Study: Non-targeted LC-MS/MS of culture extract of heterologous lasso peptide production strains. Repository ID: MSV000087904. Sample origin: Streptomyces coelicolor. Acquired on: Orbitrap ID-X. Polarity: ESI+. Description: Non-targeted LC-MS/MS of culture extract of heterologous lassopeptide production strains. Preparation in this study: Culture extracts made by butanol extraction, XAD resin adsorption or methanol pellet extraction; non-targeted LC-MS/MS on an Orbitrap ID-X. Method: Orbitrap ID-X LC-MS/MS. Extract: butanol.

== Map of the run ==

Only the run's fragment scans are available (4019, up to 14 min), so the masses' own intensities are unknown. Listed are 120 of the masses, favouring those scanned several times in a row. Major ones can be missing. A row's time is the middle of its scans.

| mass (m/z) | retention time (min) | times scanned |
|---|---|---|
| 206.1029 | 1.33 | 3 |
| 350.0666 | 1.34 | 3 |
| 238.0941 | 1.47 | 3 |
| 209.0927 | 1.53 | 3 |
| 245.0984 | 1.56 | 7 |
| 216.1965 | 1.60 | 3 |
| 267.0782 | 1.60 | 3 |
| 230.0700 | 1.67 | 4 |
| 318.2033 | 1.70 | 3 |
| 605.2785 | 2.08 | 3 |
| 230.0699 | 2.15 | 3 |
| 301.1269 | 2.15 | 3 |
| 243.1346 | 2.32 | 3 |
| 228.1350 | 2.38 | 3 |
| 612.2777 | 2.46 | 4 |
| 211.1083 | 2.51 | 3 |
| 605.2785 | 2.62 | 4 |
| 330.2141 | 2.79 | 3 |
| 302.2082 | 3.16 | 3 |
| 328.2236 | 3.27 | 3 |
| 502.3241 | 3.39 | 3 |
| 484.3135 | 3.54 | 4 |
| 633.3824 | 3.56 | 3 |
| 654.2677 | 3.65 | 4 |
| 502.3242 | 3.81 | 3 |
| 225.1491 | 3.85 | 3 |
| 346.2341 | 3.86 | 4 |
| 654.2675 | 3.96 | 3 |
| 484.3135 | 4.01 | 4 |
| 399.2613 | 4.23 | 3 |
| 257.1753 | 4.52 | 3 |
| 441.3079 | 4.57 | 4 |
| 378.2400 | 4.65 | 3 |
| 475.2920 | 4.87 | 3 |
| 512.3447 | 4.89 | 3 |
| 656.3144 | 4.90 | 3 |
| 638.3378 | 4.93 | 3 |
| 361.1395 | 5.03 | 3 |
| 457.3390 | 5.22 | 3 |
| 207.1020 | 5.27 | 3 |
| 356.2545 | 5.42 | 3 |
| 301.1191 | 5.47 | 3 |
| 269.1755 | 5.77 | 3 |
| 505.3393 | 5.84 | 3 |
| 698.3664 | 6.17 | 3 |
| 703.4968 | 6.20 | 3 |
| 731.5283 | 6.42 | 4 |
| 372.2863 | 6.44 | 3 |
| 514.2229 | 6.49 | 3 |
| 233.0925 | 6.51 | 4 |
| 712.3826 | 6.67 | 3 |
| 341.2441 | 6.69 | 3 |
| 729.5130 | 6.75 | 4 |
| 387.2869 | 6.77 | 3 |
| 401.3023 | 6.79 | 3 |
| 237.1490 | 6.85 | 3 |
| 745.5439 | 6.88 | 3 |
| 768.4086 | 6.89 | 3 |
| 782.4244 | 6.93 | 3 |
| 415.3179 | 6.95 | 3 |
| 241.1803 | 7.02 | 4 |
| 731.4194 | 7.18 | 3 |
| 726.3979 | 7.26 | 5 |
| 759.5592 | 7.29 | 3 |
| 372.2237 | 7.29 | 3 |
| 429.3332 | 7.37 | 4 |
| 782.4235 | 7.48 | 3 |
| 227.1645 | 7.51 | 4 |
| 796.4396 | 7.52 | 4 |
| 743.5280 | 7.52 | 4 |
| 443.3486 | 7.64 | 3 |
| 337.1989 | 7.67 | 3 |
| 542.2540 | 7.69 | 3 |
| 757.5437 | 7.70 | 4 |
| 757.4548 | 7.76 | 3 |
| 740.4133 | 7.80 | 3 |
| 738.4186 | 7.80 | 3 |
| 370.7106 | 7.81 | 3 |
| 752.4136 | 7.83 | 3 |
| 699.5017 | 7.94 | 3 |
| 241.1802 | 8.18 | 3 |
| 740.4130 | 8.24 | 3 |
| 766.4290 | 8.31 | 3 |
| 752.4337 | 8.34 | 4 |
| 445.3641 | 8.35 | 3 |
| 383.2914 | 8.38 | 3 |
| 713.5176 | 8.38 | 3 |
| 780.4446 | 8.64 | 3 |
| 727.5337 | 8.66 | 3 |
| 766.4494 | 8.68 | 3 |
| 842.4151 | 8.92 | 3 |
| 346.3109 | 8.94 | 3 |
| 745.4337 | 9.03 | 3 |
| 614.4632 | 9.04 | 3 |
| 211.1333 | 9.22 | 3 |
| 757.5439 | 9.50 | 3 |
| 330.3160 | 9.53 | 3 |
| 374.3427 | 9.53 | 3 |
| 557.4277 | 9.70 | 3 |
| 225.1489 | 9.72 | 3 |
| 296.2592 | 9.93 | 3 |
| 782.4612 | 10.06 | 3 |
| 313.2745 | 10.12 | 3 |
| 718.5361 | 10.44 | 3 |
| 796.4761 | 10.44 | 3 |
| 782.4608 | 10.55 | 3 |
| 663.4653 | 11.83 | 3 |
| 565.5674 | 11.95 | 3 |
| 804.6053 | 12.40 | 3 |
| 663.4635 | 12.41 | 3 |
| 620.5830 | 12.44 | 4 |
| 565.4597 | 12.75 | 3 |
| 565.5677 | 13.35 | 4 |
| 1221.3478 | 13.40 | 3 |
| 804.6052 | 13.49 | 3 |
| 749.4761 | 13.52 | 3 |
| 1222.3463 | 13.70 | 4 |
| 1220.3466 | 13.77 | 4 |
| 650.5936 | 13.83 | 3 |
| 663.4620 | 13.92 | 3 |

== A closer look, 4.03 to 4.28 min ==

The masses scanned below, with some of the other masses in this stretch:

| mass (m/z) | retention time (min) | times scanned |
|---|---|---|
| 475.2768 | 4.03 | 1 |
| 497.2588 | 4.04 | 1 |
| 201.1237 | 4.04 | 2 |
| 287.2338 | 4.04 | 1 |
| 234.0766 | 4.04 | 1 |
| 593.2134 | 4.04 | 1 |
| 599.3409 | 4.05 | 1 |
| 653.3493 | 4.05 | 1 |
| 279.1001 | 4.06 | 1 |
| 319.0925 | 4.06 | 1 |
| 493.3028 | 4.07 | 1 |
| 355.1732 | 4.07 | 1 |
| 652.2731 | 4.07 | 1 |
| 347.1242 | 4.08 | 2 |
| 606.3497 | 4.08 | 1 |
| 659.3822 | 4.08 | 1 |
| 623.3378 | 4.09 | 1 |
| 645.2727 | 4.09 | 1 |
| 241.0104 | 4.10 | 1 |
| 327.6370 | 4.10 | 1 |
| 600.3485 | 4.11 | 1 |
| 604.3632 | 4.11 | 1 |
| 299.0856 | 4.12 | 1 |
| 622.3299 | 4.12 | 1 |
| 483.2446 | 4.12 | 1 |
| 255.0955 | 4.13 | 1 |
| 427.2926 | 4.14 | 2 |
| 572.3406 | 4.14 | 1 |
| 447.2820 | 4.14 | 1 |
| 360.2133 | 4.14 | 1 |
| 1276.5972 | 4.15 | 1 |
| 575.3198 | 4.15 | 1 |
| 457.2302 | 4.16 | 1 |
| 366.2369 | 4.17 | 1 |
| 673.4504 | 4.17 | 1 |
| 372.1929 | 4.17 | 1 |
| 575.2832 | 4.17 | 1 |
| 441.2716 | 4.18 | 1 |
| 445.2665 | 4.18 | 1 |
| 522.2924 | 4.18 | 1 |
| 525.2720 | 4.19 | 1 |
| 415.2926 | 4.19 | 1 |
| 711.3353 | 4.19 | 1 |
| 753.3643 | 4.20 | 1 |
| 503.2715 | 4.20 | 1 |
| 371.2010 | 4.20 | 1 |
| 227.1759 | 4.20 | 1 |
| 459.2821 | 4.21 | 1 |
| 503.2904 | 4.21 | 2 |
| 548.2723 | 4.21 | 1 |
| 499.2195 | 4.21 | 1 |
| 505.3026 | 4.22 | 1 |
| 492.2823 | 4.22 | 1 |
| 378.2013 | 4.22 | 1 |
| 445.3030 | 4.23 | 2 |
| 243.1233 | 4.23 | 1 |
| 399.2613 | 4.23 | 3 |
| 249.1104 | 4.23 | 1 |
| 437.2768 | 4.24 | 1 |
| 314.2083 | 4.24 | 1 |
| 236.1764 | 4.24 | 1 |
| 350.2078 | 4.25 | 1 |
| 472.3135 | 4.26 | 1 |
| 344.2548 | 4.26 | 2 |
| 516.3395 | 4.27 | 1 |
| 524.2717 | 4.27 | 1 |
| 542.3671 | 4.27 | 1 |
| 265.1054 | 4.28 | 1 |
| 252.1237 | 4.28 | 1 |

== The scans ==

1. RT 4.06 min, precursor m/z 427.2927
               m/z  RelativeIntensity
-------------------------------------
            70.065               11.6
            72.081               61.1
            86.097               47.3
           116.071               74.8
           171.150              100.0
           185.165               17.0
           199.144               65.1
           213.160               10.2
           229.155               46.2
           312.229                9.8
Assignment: C21H39N4O5+; most likely C21H38N4O5 as [M+H]+. No structure assigned.
Ranked candidates for C21H38N4O5 [M+H]+:
- CC(C)CC(NC(=O)C(NC(=O)C(N)C(C)C)C(C)C)C(=O)N1CCCC1C(=O)O (in silico), p=0.09
- CCC(C)C(NC(=O)C(NC(=O)C(N)C(C)C)C(C)C)C(=O)N1CCCC1C(=O)O (in silico), p=0.05
- something else, p=0.86
Peaks:
- 70.065: C4H8N+
- 72.081: C4H10N+
- 86.097: C5H12N+
- 116.071: C5H10NO2+
- 171.150: C9H19N2O+
- 185.165: C10H21N2O+
- 199.144: C10H19N2O2+
- 213.160: C11H21N2O2+
- 229.155: C11H21N2O3+
- 312.229: C16H30N3O3+

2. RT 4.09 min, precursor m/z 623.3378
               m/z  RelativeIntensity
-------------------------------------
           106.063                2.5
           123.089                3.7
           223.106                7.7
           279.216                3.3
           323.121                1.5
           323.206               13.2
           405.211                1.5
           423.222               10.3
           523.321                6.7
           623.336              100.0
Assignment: Composition C27H48N6NaO9+; not identified further. Class: Macrolactams.
Peaks:
- 106.063: C5H9NNa+
- 123.089: C5H12N2Na+
- 223.106: C9H16N2NaO3+
- 423.222: C18H32N4NaO6+
- 523.321: C23H44N6NaO6+
- 623.336: precursor

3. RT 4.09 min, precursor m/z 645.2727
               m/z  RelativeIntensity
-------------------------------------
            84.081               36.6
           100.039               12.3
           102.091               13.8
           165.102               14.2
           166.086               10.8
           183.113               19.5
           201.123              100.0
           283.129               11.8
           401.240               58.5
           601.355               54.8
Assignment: Small ions: 165.102 C9H13N2O+, 102.091 C5H12NO+, 100.039 C4H6NO2+, 84.081 C5H10N+. No confident formula. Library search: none.

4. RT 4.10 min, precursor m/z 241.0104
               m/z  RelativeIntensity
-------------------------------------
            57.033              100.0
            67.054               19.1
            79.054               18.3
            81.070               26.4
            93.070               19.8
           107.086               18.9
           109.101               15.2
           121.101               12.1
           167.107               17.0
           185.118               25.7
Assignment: Small ions: 57.033 C3H5O+. Candidate ion formulas, none certain: C9H9N2O2S2+ 0.24. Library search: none.

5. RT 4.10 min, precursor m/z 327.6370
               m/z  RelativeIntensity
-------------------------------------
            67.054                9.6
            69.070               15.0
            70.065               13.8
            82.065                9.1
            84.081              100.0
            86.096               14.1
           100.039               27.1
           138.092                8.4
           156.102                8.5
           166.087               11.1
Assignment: Small ions: 100.039 C4H6NO2+, 86.096 C5H12N+, 84.081 C5H10N+, 82.065 C5H8N+, 70.065 C4H8N+, 69.070 C5H9+, 67.054 C5H7+. No confident formula. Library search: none.

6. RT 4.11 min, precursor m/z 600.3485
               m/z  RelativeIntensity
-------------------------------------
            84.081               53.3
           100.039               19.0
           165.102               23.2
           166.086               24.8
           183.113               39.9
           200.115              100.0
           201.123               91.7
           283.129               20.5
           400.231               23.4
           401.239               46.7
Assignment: Small ions: 165.102 C9H13N2O+, 100.039 C4H6NO2+, 84.081 C5H10N+. No confident formula. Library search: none.

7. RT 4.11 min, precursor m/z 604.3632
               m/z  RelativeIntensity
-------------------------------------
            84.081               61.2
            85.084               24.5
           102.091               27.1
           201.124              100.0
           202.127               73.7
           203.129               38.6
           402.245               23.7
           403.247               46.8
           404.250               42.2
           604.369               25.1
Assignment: Small ions: 102.091 C5H12NO+, 84.081 C5H10N+. No confident formula. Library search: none.

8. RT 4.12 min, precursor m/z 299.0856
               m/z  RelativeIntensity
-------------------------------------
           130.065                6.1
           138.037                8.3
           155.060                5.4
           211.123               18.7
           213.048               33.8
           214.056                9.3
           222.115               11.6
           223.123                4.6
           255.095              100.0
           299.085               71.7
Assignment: Tentative composition C16H15N2O2S+.
Peaks:
- 130.065: C9H8N+
- 138.037: C7H8NS+
- 155.060: C10H7N2+
- 211.123: C14H15N2+ (loss of C2O2S)
- 213.048: C12H9N2S+ (loss of C4H6O2)
- 222.115: C15H14N2+•
- 223.123: C15H15N2+ (loss of CO2S)
- 255.095: C15H15N2S+ (loss of CO2)
- 299.085: precursor

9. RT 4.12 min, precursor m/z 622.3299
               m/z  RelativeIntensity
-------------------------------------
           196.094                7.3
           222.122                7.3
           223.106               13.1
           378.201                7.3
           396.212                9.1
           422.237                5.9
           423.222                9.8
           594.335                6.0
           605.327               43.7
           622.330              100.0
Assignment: Losses from the precursor: CO to 594.335. No confident formula. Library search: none.

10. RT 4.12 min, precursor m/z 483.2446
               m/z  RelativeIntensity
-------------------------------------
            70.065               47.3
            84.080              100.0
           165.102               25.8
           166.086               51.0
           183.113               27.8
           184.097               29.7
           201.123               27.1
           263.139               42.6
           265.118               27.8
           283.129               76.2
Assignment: Small ions: 84.080 C5H10N+, 70.065 C4H8N+. No confident formula. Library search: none.

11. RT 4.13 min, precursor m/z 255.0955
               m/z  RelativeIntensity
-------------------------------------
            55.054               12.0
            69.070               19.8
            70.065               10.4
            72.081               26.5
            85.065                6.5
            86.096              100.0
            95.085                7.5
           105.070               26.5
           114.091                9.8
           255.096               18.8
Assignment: Level 4: C15H15N2S+.
Peaks:
- 55.054: C4H7+
- 69.070: C5H9+
- 70.065: C4H8N+
- 95.085: C7H11+
- 105.070: C8H9+
- 255.096: precursor

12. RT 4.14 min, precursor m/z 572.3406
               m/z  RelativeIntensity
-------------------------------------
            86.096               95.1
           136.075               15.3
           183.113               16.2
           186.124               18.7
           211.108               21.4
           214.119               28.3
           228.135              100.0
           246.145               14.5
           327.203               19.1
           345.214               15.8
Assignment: Tentative composition C25H46N7O8+.
Peaks:
- 86.096: C5H12N+
- 136.075: C8H10NO+
- 183.113: C9H15N2O2+
- 186.124: C8H16N3O2+
- 211.108: C10H15N2O3+
- 214.119: C9H16N3O3+
- 228.135: C10H18N3O3+
- 246.145: C10H20N3O4+
- 345.214: C15H29N4O5+

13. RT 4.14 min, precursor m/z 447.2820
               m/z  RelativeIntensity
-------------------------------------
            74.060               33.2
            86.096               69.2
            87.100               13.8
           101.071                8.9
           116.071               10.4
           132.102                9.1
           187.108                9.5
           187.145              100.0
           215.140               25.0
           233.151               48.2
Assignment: C20H39N4O7+; most likely C20H38N4O7 as [M+H]+. No structure assigned.
Peaks:
- 74.060: C3H8NO+
- 86.096: C5H12N+
- 101.071: C4H9N2O+
- 116.071: C5H10NO2+
- 132.102: C6H14NO2+
- 187.108: C8H15N2O3+
- 187.145: C9H19N2O2+
- 215.140: C10H19N2O3+
- 233.151: C10H21N2O4+

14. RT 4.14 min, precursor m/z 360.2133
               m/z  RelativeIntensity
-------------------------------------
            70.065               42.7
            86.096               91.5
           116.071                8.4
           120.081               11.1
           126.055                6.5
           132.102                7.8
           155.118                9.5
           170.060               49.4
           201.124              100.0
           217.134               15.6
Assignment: [M+H]+ of C16H29N3O6; a weak lead is Asp-Ile-Ile, CCC(C)C(NC(=O)C(NC(=O)C(N)CC(=O)O)C(C)CC)C(=O)O or something close to it.
Peaks:
- 70.065: C4H8N+
- 86.096: C5H12N+
- 116.071: C5H10NO2+
- 120.081: C8H10N+
- 126.055: C6H8NO2+
- 132.102: C6H14NO2+
- 155.118: C8H15N2O+
- 170.060: C11H8NO+
- 201.124: C9H17N2O3+
- 217.134: C13H17N2O+

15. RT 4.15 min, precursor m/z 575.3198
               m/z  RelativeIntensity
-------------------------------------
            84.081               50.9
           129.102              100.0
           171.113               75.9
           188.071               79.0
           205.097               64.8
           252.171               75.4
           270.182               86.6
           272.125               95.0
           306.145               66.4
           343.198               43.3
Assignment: C28H43N6O7+; most likely C28H42N6O7 as [M+H]+. No structure assigned.
Ranked candidates for C28H42N6O7 [M+H]+:
- CC(=O)NC(CCCCN)C(=O)NC(C(=O)NC(C(=O)NC(Cc1c[nH]c2ccccc12)C(=O)O)C(C)O)C(C)C (in silico), p=0.19
- something else, p=0.81
Peaks:
- 84.081: C5H10N+
- 129.102: C6H13N2O+
- 171.113: C8H15N2O2+
- 188.071: C11H10NO2+
- 205.097: C11H13N2O2+
- 252.171: C13H22N3O2+
- 270.182: C13H24N3O3+
- 272.125: C11H18N3O5+
- 306.145: C15H20N3O4+
- 343.198: C15H27N4O5+

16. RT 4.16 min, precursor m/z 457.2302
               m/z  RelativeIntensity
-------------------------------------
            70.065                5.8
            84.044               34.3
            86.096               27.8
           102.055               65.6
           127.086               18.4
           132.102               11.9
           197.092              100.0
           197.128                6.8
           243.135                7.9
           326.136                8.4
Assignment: C20H33N4O8+; most likely C20H32N4O8 as [M+H]+. No structure assigned.
Peaks:
- 70.065: C4H8N+
- 84.044: C4H6NO+
- 86.096: C5H12N+
- 102.055: C4H8NO2+
- 127.086: C6H11N2O+
- 132.102: C6H14NO2+
- 197.092: C9H13N2O3+
- 197.128: C10H17N2O2+
- 243.135: C11H19N2O4+
- 326.136: C14H20N3O6+

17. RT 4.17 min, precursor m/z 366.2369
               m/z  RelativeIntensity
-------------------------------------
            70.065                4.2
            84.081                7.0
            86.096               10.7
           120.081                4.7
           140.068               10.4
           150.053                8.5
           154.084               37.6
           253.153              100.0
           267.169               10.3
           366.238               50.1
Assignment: C17H33N3NaO4+; most likely C17H33N3O4 as [M+Na]+. No structure assigned.
Peaks:
- 70.065: C4H8N+
- 84.081: C5H10N+
- 86.096: C5H12N+
- 120.081: C8H10N+
- 140.068: C5H11NNaO2+
- 150.053: C6H9NNaO2+
- 154.084: C6H13NNaO2+
- 253.153: C11H22N2NaO3+
- 267.169: C12H24N2NaO3+ (loss of C5H9NO)
- 366.238: precursor

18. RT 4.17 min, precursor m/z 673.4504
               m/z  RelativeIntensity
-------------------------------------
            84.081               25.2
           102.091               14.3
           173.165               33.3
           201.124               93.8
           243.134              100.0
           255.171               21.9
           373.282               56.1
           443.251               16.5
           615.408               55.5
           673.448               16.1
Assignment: C32H61N6O9+; most likely C32H60N6O9 as [M+H]+. No structure assigned. Class: Fatty Acyls.
Ranked candidates for C32H60N6O9 [M+H]+:
- CCCCCCC(=O)NCCCCCN(O)C(=O)CCC(=O)NCCCCCN(O)C(=O)CCC(=O)NCCCCCN(O)C(C)=O, p=0.48
- something else, p=0.52
Peaks:
- 84.081: C5H10N+
- 102.091: C5H12NO+
- 173.165: C9H21N2O+
- 201.124: C9H17N2O3+
- 255.171: C13H23N2O3+
- 373.282: C18H37N4O4+
- 443.251: C20H35N4O7+
- 615.408: C29H55N6O8+ (loss of C3H6O)
- 673.448: precursor

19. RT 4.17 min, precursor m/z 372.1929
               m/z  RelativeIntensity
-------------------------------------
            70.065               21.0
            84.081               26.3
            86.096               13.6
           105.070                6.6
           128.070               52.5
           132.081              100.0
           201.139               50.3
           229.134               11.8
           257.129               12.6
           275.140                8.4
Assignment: C20H26N3O4+; most likely C20H25N3O4 as [M+H]+. No structure assigned. Class: Carboxylic acids and derivatives.
Peaks:
- 70.065: C4H8N+
- 84.081: C5H10N+
- 86.096: C5H12N+
- 105.070: C8H9+
- 128.070: C6H10NO2+
- 132.081: C9H10N+
- 201.139: C13H17N2+
- 229.134: C14H17N2O+
- 257.129: C15H17N2O2+
- 275.140: C15H19N2O3+ (loss of C5H7NO)

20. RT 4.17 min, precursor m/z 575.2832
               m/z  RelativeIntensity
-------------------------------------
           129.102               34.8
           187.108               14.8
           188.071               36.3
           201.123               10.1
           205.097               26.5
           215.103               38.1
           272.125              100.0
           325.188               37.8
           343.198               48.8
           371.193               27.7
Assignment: C27H39N6O8+; most likely C27H38N6O8 as [M+H]+. No structure assigned.
Peaks:
- 129.102: C6H13N2O+
- 187.108: C8H15N2O3+
- 188.071: C11H10NO2+
- 201.123: C9H17N2O3+
- 205.097: C11H13N2O2+
- 215.103: C9H15N2O4+
- 272.125: C11H18N3O5+
- 325.188: C15H25N4O4+
- 343.198: C15H27N4O5+
- 371.193: C16H27N4O6+

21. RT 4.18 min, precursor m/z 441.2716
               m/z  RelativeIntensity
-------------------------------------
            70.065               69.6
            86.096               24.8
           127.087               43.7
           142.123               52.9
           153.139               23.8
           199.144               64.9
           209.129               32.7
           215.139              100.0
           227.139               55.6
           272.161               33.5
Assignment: C21H37N4O6+; most likely C21H36N4O6 as [M+H]+. No structure assigned.
Peaks:
- 70.065: C4H8N+
- 86.096: C5H12N+
- 127.087: C6H11N2O+
- 142.123: C8H16NO+
- 153.139: C9H17N2+
- 199.144: C10H19N2O2+
- 209.129: C11H17N2O2+
- 215.139: C10H19N2O3+
- 227.139: C11H19N2O3+
- 272.161: C12H22N3O4+

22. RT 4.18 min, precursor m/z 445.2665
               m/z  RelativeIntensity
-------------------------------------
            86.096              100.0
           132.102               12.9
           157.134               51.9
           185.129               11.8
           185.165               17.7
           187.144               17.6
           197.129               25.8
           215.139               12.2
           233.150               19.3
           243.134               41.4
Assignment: C20H37N4O7+; most likely C20H36N4O7 as [M+H]+. No structure assigned. Class: Polypeptides.
Peaks:
- 86.096: C5H12N+
- 132.102: C6H14NO2+
- 157.134: C8H17N2O+
- 185.129: C9H17N2O2+
- 185.165: C10H21N2O+
- 187.144: C9H19N2O2+
- 197.129: C10H17N2O2+
- 215.139: C10H19N2O3+
- 233.150: C10H21N2O4+
- 243.134: C11H19N2O4+

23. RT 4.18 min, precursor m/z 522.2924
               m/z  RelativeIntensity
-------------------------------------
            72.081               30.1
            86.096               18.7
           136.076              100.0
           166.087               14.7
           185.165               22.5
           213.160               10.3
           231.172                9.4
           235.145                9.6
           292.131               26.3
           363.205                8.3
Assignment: Tentative composition C25H40N5O7+.
Peaks:
- 72.081: C4H10N+
- 86.096: C5H12N+
- 136.076: C8H10NO+
- 166.087: C9H12NO2+
- 185.165: C10H21N2O+
- 213.160: C11H21N2O2+
- 235.145: C13H19N2O2+
- 292.131: C16H20O5+•

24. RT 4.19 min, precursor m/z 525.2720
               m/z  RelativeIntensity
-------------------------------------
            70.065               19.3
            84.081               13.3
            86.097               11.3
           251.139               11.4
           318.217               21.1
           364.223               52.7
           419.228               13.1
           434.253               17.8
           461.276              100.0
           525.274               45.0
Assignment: Small ions: 86.097 C5H12N+, 84.081 C5H10N+, 70.065 C4H8N+. Candidate ion formulas, none certain: C28H37N4O6+ 0.19. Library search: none.

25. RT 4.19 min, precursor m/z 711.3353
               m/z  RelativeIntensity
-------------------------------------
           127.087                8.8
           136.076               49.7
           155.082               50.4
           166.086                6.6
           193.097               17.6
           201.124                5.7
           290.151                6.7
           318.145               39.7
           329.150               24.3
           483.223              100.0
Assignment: C35H47N6O10+; most likely C35H46N6O10 as [M+H]+. No structure assigned.
Peaks:
- 127.087: C6H11N2O+
- 136.076: C8H10NO+
- 155.082: C7H11N2O2+
- 166.086: C9H12NO2+
- 193.097: C10H13N2O2+
- 201.124: C9H17N2O3+
- 290.151: C15H20N3O3+
- 318.145: C16H20N3O4+

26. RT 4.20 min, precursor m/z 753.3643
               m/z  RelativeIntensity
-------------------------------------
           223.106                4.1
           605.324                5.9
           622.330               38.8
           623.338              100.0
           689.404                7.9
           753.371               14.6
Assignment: Tentative composition C32H54N6NaO13+. This ion alone may not settle the call.
Peaks:
- 223.106: C9H16N2NaO3+
- 753.371: precursor

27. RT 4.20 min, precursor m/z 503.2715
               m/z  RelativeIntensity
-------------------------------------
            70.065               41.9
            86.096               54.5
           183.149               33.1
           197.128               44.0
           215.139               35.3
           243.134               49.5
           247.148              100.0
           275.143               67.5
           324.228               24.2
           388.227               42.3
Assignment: Tentative composition C22H39N4O9+. A better scan would help confirm this.
Peaks:
- 70.065: C4H8N+
- 86.096: C5H12N+
- 183.149: C10H19N2O+
- 197.128: C10H17N2O2+
- 215.139: C10H19N2O3+
- 243.134: C11H19N2O4+
- 247.148: C19H19+
- 275.143: C20H19O+
- 324.228: C17H30N3O3+

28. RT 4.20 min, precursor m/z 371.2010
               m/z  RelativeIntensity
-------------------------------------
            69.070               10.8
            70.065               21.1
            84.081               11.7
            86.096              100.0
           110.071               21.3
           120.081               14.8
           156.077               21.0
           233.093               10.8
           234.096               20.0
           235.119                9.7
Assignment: Small ions: 156.077 C6H10N3O2+, 120.081 C8H10N+, 110.071 C5H8N3+, 86.096 C5H12N+, 84.081 C5H10N+, 70.065 C4H8N+, 69.070 C5H9+. No confident formula. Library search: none.

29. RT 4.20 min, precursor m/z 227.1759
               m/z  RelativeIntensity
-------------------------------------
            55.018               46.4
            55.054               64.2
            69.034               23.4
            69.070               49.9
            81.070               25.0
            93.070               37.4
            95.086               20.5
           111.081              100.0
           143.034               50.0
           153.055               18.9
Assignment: Tentative composition C12H23N2O2+. May be an in-source fragment.
Peaks:
- 55.018: C3H3O+
- 55.054: C4H7+
- 69.034: C4H5O+
- 69.070: C5H9+
- 81.070: C6H9+
- 93.070: C7H9+
- 95.086: C7H11+
- 111.081: C7H11O+

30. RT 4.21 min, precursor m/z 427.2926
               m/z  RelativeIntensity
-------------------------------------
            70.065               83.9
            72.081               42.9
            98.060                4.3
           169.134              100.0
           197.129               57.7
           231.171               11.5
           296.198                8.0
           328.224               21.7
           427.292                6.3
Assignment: C21H39N4O5+; most likely C21H38N4O5 as [M+H]+. No structure assigned.
Peaks:
- 70.065: C4H8N+
- 72.081: C4H10N+
- 98.060: C5H8NO+
- 169.134: C9H17N2O+
- 197.129: C10H17N2O2+
- 231.171: C11H23N2O3+
- 296.198: C15H26N3O3+
- 328.224: C16H30N3O4+ (loss of C5H9NO)
- 427.292: precursor

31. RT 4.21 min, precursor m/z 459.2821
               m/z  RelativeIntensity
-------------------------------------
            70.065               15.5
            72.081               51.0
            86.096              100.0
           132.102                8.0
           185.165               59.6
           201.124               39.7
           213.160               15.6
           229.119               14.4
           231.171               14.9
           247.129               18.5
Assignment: C21H39N4O7+; most likely C21H38N4O7 as [M+H]+. No structure assigned. Class: Polypeptides.
Peaks:
- 70.065: C4H8N+
- 72.081: C4H10N+
- 86.096: C5H12N+
- 132.102: C6H14NO2+
- 185.165: C10H21N2O+
- 201.124: C9H17N2O3+
- 213.160: C11H21N2O2+
- 229.119: C10H17N2O4+
- 231.171: C11H23N2O3+
- 247.129: C10H19N2O5+

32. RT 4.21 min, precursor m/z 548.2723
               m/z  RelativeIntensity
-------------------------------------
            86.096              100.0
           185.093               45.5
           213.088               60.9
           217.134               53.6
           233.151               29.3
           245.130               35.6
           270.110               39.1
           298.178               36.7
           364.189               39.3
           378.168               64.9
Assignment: Tentative composition C26H38N5O8+.
Peaks:
- 86.096: C5H12N+
- 185.093: C8H13N2O3+
- 213.088: C9H13N2O4+
- 217.134: C13H17N2O+
- 245.130: C14H17N2O2+
- 270.110: C13H18O6+•
- 378.168: C20H26O7+•

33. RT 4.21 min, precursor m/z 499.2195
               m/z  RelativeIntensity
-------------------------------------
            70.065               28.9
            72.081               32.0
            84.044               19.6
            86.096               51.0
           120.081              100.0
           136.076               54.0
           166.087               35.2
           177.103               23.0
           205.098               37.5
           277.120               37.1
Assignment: C25H31N4O7+; most likely C25H30N4O7 as [M+H]+. No structure assigned. Class: Polypeptides.
Peaks:
- 70.065: C4H8N+
- 72.081: C4H10N+
- 84.044: C4H6NO+
- 86.096: C5H12N+
- 120.081: C8H10N+
- 136.076: C8H10NO+
- 166.087: C9H12NO2+
- 177.103: C10H13N2O+
- 205.098: C11H13N2O2+
- 277.120: C17H15N3O+•

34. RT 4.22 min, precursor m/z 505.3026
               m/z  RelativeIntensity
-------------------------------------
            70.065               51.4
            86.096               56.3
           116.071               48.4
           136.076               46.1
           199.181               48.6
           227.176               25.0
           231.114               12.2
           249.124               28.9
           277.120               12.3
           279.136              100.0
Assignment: C26H41N4O6+; most likely C26H40N4O6 as [M+H]+. No structure assigned.
Peaks:
- 70.065: C4H8N+
- 86.096: C5H12N+
- 116.071: C5H10NO2+
- 136.076: C8H10NO+
- 199.181: C11H23N2O+
- 227.176: C12H23N2O2+
- 249.124: C13H17N2O3+

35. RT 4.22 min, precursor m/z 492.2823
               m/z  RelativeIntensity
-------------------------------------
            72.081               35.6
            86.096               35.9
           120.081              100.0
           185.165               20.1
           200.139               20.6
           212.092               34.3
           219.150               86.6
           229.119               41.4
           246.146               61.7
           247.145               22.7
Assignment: C24H38N5O6+; most likely C24H37N5O6 as [M+H]+. No structure assigned. Class: Polypeptides.
Ranked candidates for C24H37N5O6 [M+H]+:
- CC(C)CC(NC(=O)C(CC(N)=O)NC(=O)C(NC(=O)C(N)Cc1ccccc1)C(C)C)C(=O)O (in silico), p=0.08
- CCC(C)C(NC(=O)C(CC(N)=O)NC(=O)C(NC(=O)C(N)Cc1ccccc1)C(C)C)C(=O)O (in silico), p=0.05
- something else, p=0.87
Peaks:
- 72.081: C4H10N+
- 86.096: C5H12N+
- 120.081: C8H10N+
- 185.165: C10H21N2O+
- 200.139: C9H18N3O2+
- 212.092: C10H14NO4+
- 219.150: C13H19N2O+
- 229.119: C10H17N2O4+
- 246.146: C10H20N3O4+
- 247.145: C14H19N2O2+

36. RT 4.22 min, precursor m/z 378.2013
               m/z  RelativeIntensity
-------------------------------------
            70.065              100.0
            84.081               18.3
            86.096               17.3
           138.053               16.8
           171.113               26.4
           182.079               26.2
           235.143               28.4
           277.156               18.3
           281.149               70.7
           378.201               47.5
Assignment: Small ions: 171.113 C8H15N2O2+, 86.096 C5H12N+, 84.081 C5H10N+, 70.065 C4H8N+. No confident formula. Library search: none.

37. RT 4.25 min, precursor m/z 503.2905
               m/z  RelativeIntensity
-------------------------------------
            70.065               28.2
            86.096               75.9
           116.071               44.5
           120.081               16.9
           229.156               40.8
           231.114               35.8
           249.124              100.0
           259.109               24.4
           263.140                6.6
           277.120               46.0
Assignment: Small ions: 120.081 C8H10N+, 116.071 C5H10NO2+, 86.096 C5H12N+, 70.065 C4H8N+. Candidate ion formulas, none certain: C31H39N2O4+ 0.12. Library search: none.

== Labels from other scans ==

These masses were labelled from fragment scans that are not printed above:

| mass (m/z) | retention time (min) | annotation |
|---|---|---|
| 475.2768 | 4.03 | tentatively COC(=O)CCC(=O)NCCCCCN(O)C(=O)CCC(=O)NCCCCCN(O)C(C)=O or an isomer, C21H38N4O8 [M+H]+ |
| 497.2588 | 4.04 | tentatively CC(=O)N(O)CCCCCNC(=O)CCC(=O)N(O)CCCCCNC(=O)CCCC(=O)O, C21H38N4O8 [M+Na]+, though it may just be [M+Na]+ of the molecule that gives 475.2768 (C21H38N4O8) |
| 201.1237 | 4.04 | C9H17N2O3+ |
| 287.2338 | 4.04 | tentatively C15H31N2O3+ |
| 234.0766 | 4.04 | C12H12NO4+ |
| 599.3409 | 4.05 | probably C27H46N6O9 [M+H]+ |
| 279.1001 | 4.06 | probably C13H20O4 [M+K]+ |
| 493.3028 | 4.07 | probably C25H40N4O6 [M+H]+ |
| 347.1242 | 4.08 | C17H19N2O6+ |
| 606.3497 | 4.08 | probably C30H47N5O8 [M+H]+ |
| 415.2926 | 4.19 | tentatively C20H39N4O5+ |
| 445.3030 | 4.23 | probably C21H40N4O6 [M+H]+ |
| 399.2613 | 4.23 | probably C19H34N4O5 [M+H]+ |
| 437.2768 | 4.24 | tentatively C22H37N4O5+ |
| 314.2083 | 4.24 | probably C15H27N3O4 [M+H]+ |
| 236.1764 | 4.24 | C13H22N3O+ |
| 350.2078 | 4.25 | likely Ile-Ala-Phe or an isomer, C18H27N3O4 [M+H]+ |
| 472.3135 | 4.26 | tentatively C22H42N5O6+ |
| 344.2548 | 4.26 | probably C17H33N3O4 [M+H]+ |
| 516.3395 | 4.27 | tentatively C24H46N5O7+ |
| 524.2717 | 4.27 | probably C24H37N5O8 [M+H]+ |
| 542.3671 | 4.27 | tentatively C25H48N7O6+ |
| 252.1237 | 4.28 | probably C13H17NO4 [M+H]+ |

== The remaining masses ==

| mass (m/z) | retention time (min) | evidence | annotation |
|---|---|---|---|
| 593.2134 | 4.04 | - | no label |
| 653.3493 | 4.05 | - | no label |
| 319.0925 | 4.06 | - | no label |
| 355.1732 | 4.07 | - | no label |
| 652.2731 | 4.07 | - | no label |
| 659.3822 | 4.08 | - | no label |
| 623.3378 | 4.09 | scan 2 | C27H48N6NaO9+ |
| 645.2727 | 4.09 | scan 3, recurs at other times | no label (perhaps background, or a peak's tail) |
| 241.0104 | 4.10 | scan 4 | no label |
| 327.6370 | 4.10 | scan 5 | no label |
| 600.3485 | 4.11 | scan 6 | no label |
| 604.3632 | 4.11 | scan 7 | no label |
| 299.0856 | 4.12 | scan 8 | tentatively C16H15N2O2S+ |
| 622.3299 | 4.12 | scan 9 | no label |
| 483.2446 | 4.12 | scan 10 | no label |
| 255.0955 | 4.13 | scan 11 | C15H15N2S+ |
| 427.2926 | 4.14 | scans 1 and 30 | probably C21H38N4O5 [M+H]+ |
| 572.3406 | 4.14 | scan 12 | tentatively C25H46N7O8+ |
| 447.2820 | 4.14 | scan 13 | probably C20H38N4O7 [M+H]+ |
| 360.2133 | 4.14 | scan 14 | tentatively Asp-Ile-Ile or an isomer, C16H29N3O6 [M+H]+ |
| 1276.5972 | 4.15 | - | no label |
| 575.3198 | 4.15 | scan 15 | probably C28H42N6O7 [M+H]+ |
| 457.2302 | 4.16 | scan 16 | probably C20H32N4O8 [M+H]+ |
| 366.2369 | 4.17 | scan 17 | probably C17H33N3O4 [M+Na]+ |
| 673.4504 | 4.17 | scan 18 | probably C32H60N6O9 [M+H]+ |
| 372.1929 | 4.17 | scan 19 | probably C20H25N3O4 [M+H]+ |
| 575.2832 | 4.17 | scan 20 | probably C27H38N6O8 [M+H]+ |
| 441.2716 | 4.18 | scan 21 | probably C21H36N4O6 [M+H]+ |
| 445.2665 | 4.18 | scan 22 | probably C20H36N4O7 [M+H]+ |
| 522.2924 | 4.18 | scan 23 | tentatively C25H40N5O7+ |
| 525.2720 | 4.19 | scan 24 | no label |
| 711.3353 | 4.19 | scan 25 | probably C35H46N6O10 [M+H]+ |
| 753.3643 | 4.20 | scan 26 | tentatively C32H54N6NaO13+ |
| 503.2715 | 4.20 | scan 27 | tentatively C22H39N4O9+ |
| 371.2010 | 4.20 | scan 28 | no label |
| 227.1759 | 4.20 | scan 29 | tentatively C12H23N2O2+ |
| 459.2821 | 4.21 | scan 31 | probably C21H38N4O7 [M+H]+ |
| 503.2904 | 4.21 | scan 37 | no label |
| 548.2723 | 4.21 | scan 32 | tentatively C26H38N5O8+ |
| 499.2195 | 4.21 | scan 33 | probably C25H30N4O7 [M+H]+ |
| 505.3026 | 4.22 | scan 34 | probably C26H40N4O6 [M+H]+ |
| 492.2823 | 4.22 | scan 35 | probably C24H37N5O6 [M+H]+ |
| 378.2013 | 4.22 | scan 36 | no label |
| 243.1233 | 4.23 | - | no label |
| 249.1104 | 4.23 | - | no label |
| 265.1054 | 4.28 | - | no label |